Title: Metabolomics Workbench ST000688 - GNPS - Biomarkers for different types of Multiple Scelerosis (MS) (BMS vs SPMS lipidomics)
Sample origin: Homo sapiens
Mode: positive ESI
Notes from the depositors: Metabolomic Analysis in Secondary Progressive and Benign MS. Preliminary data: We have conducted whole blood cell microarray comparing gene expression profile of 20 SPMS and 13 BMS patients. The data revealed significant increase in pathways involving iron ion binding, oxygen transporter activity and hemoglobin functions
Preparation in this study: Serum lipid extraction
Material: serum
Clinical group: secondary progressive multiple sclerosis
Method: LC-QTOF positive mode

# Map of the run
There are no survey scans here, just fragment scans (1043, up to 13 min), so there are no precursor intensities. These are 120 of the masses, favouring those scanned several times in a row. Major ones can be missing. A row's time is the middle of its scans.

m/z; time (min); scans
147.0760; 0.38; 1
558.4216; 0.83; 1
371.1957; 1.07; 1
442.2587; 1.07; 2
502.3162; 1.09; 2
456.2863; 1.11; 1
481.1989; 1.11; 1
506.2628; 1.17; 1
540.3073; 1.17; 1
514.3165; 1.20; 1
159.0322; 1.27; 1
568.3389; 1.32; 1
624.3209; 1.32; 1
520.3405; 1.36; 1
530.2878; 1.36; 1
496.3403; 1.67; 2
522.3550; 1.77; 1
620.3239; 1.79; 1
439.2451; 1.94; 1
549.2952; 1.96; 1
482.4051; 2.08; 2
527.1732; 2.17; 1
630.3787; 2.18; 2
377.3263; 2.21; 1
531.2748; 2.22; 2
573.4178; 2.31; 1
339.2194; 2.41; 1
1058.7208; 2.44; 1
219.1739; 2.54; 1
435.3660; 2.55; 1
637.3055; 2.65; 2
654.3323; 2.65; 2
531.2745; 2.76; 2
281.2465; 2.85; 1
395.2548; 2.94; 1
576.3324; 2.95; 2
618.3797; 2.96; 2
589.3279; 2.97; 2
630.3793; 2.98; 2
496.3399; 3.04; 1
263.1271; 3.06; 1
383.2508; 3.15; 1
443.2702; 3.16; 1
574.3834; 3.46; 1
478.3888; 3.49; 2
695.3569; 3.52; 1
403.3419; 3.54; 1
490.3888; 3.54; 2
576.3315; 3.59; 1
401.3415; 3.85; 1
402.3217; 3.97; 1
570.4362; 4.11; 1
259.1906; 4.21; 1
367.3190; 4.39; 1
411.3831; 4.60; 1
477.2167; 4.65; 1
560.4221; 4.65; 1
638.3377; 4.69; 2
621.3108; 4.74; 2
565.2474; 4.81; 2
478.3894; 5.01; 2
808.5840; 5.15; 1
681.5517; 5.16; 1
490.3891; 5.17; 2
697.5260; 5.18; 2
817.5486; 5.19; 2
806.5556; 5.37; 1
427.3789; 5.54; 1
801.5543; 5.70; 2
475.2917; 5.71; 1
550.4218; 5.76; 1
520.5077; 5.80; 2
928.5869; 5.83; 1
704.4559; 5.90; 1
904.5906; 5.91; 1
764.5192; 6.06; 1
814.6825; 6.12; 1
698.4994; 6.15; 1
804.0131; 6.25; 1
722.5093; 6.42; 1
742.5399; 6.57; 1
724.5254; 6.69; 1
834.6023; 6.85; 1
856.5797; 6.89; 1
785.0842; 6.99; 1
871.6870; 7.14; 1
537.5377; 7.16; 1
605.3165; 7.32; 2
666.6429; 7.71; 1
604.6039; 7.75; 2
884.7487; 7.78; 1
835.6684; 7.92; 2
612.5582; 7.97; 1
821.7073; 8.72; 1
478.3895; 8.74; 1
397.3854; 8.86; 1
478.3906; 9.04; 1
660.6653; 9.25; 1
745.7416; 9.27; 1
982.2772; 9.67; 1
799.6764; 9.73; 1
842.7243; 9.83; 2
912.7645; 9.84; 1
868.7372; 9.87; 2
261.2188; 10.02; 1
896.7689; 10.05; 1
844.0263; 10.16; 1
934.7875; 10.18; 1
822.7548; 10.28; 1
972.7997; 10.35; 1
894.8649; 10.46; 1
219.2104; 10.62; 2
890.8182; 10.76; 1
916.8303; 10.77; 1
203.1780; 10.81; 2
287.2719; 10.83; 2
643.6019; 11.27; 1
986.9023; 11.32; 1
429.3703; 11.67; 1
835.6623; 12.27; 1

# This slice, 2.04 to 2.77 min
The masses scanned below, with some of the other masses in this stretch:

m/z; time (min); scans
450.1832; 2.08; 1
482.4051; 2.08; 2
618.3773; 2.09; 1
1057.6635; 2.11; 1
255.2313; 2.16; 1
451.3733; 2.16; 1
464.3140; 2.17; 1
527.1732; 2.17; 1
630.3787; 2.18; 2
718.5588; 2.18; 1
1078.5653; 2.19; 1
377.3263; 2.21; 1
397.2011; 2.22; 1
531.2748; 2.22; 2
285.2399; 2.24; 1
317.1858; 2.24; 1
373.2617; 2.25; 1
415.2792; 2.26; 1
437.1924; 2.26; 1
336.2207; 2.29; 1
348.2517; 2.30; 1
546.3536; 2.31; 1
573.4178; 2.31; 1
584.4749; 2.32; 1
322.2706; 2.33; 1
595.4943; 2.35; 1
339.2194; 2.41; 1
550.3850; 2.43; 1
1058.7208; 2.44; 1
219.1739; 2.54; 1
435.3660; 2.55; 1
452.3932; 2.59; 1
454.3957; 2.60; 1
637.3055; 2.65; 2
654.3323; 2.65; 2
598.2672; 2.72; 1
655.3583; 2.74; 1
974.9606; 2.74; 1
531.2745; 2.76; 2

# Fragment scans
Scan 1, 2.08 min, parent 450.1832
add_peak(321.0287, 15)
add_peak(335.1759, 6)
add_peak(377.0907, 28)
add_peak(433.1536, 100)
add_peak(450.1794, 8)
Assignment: Neutral losses: NH3 to 433.1536. Ranked ion formulas (unconfirmed): C22H26F2N3O5+, score 0.45; C23H29N3NaO3S+, score 0.14. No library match.

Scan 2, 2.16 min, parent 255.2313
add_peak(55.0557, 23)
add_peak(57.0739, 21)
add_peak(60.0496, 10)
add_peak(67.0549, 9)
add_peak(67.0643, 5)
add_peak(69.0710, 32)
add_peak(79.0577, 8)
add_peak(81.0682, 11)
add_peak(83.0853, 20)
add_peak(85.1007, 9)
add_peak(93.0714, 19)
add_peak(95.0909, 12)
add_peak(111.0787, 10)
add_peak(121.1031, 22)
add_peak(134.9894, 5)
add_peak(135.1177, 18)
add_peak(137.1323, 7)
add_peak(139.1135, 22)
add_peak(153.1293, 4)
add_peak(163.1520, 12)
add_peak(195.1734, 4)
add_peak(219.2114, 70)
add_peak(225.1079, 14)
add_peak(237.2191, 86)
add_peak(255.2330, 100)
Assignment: Composition C16H31O2+; not identified further.

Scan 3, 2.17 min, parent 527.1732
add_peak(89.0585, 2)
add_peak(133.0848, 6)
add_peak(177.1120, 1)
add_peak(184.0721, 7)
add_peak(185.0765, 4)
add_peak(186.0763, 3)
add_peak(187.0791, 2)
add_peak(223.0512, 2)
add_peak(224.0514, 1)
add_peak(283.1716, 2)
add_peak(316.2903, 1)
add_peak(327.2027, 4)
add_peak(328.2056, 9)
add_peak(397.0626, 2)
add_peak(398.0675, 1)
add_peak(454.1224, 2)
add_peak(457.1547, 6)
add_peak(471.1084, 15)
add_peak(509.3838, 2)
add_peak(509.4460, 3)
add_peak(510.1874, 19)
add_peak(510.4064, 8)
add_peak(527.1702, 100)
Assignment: Neutral losses: C4H8 to 471.1084. Low-mass fragments fit 89.0585 C4H9O2+. No formula scored well. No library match.

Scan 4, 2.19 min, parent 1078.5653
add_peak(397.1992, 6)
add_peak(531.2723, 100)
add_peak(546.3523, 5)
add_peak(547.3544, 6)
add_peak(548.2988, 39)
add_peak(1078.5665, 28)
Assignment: Ion formula probably C66H80NO12+. Another ion of the same compound would help confirm this. Some main peaks are unassigned, so the spectrum may be mixed.

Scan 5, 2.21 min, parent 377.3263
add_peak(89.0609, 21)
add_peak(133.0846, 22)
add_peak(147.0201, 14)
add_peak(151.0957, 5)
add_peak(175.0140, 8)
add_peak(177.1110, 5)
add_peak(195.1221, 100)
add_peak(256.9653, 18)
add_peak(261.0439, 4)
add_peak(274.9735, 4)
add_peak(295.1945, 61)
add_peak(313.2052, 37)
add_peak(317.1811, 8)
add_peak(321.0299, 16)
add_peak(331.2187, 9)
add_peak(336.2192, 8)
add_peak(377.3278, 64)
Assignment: Ion formula probably C21H45O5+. This scan alone may not settle the call.

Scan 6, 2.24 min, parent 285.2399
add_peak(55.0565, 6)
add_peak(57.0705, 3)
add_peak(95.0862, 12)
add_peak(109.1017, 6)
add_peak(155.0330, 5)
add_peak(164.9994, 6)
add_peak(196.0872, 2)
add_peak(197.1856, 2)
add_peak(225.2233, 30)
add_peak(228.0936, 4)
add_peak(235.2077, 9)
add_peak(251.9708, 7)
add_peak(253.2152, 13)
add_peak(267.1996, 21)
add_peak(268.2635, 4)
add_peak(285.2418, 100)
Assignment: Low-mass fragments fit 57.0705 C4H9+. No formula scored well. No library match.

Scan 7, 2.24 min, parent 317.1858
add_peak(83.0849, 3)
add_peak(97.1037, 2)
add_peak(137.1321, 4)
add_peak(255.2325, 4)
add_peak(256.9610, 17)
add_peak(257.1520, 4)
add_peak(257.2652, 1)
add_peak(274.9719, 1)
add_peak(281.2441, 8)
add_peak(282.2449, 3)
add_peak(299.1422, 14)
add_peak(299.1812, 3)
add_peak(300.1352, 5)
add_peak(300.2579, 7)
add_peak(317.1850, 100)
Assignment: Low-mass fragments fit 137.1321 C10H17+, 83.0849 C6H11+. No formula scored well. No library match.

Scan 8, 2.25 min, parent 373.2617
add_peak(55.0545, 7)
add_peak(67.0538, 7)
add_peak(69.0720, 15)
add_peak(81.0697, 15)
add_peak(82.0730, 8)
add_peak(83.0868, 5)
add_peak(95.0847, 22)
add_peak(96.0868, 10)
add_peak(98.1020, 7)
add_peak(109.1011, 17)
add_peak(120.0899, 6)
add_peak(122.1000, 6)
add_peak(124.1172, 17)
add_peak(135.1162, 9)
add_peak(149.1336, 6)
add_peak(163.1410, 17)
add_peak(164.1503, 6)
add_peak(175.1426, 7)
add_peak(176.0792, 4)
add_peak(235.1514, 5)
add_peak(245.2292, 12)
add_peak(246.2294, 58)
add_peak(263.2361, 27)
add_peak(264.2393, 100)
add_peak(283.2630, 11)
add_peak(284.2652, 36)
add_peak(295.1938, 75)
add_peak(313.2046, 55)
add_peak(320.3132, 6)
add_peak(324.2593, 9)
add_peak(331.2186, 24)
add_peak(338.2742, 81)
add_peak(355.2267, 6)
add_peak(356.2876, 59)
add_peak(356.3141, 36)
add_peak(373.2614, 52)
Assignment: Low-mass fragments fit 135.1162 C10H15+, 109.1011 C8H13+, 81.0697 C6H9+, 67.0538 C5H7+, 55.0545 C4H7+. No formula scored well. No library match.

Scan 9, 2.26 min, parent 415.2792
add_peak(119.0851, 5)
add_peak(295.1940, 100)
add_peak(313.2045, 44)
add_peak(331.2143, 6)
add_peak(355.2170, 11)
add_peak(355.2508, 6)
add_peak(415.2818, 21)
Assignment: Ion formula probably C21H44KO5+. Another ion of the same compound would help confirm this. Some main peaks are unassigned, so the spectrum may be mixed.

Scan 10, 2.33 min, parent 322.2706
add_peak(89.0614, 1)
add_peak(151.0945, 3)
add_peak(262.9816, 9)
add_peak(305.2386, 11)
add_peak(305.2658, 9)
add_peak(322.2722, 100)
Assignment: Composition C18H37NNaO2+; not identified further. Another ion of the same compound would help confirm this.

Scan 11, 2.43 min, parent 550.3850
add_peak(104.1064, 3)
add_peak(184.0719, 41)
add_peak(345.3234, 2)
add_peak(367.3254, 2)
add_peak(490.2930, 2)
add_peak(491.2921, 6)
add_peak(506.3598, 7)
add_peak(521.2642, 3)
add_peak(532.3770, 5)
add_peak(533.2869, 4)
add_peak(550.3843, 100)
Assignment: LPC 20:1, C28H56NO7P, [M+H]+; lysophosphatidylcholine by its class-specific fragments.
Fragment ions: m/z 104.1064 C5H14NO+; m/z 184.0719 C5H15NO4P+; m/z 506.3598 C26H53NO6P+ loss of C2H4O; m/z 532.3770 C28H55NO6P+ loss of H2O; m/z 550.3843 C28H57NO7P+ (precursor)

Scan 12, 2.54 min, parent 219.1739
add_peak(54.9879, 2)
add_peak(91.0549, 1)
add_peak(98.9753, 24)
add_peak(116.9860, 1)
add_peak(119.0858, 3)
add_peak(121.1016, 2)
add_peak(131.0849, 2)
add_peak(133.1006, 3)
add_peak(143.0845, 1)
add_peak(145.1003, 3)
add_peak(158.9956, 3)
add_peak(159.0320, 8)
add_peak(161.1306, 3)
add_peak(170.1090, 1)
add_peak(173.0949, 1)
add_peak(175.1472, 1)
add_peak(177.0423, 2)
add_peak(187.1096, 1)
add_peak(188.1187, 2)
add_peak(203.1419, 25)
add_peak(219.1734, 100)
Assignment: Composition C15H23O+; not identified further.

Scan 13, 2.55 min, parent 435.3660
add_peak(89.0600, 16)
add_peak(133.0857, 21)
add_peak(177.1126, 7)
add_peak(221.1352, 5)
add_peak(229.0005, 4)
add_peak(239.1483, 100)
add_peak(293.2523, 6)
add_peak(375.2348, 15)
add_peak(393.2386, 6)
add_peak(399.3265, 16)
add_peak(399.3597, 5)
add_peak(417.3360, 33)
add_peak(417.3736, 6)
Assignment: Ion formula probably C24H51O6+.
Fragment ions: m/z 239.1483 C10H23O6+ loss of C14H28
Ranked candidates for C24H50O6 [M+H]+: CCCCCCCCCCCCCCOCCOCCOCCOCCOCCO (0.38); none of these (0.62)

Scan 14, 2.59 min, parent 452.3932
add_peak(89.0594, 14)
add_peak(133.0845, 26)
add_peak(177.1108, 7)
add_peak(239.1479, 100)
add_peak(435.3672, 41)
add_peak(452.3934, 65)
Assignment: Tentatively CCCCCCCCCCCCCCOCCOCCOCCOCCOCCO or a related isomer (C24H50O6, [M+NH4]+). Class: Organooxygen compounds.
Fragment ions: m/z 239.1479 C10H23O6+; m/z 435.3672 C24H51O6+ loss of NH3; m/z 452.3934 C24H54NO6+ (precursor)
Ranked candidates for C24H50O6 [M+NH4]+: CCCCCCCCCCCCCCOCCOCCOCCOCCOCCO (0.43); CCCCCCCCCCCCC(C)OCCOCCOCCOCCOCCO (in silico) (0.05); none of these (0.52)

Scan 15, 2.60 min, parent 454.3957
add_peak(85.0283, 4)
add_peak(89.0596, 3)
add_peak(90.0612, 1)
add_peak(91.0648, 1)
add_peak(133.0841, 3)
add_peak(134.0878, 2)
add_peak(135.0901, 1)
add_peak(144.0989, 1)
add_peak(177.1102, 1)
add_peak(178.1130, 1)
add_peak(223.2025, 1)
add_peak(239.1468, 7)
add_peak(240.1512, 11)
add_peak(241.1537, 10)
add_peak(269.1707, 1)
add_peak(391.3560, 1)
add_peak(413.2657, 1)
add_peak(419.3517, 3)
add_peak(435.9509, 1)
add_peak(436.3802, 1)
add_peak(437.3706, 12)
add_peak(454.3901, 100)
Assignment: Low-mass fragments fit 89.0596 C4H9O2+, 85.0283 C4H5O2+. Possible markers: 89.0596 (polyethylene glycol unit). No formula scored well. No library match.

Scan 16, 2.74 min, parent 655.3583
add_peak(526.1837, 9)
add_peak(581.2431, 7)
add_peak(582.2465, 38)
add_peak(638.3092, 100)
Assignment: Ranked ion formulas (unconfirmed): C30H55O15+, score 0.09. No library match.

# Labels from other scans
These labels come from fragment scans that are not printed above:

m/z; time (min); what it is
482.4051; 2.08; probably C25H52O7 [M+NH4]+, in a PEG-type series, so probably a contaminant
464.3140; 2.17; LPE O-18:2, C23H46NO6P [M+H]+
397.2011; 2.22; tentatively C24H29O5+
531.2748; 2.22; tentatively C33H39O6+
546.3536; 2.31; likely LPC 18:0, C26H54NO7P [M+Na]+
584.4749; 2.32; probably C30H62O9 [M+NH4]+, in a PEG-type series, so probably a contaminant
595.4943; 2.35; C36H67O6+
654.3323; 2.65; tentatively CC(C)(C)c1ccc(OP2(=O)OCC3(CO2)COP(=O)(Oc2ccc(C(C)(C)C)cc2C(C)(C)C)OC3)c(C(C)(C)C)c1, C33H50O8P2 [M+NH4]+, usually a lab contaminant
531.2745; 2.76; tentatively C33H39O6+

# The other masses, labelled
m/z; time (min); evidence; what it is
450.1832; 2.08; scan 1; unknown
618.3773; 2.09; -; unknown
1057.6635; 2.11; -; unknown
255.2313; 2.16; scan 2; probably C16H31O2+
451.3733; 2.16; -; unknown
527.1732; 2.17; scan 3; unknown
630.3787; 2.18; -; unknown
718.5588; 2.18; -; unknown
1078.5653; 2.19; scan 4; tentatively C66H80NO12+ (the spectrum may be mixed)
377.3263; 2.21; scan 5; tentatively C21H45O5+
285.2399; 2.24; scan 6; unknown
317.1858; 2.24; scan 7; unknown
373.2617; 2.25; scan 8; unknown
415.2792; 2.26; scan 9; tentatively C21H44KO5+ (the spectrum may be mixed)
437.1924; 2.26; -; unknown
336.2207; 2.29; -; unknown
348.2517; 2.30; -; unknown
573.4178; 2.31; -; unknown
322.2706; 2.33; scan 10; probably C18H37NNaO2+
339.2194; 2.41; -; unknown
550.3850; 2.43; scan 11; LPC 20:1, C28H56NO7P [M+H]+
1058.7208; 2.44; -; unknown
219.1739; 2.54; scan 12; probably C15H23O+
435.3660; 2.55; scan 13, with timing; probably [M+H]+ of the molecule that gives 452.3932 (tentatively CCCCCCCCCCCCCCOCCOCCOCCOCCOCCO or an isomer), usually a lab contaminant
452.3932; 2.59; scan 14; tentatively CCCCCCCCCCCCCCOCCOCCOCCOCCOCCO or an isomer, C24H50O6 [M+NH4]+, usually a lab contaminant
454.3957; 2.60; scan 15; unknown
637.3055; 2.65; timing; probably [M+H]+ of the molecule that gives 654.3323 (C33H50O8P2), usually a lab contaminant
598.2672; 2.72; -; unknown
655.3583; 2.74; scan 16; unknown
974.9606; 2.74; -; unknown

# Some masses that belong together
- At 2.59 min, 2 masses probably come from one molecule, tentatively CCCCCCCCCCCCCCOCCOCCOCCOCCOCCO or an isomer (C24H50O6), usually a lab contaminant: 452.3932 [M+NH4]+ and 435.3660 [M+H]+.
- At 2.65 min, 2 masses probably come from one molecule, tentatively CC(C)(C)c1ccc(OP2(=O)OCC3(CO2)COP(=O)(Oc2ccc(C(C)(C)C)cc2C(C)(C)C)OC3)c(C(C)(C)C)c1 (C33H50O8P2), usually a lab contaminant: 654.3323 [M+NH4]+ and 637.3055 [M+H]+.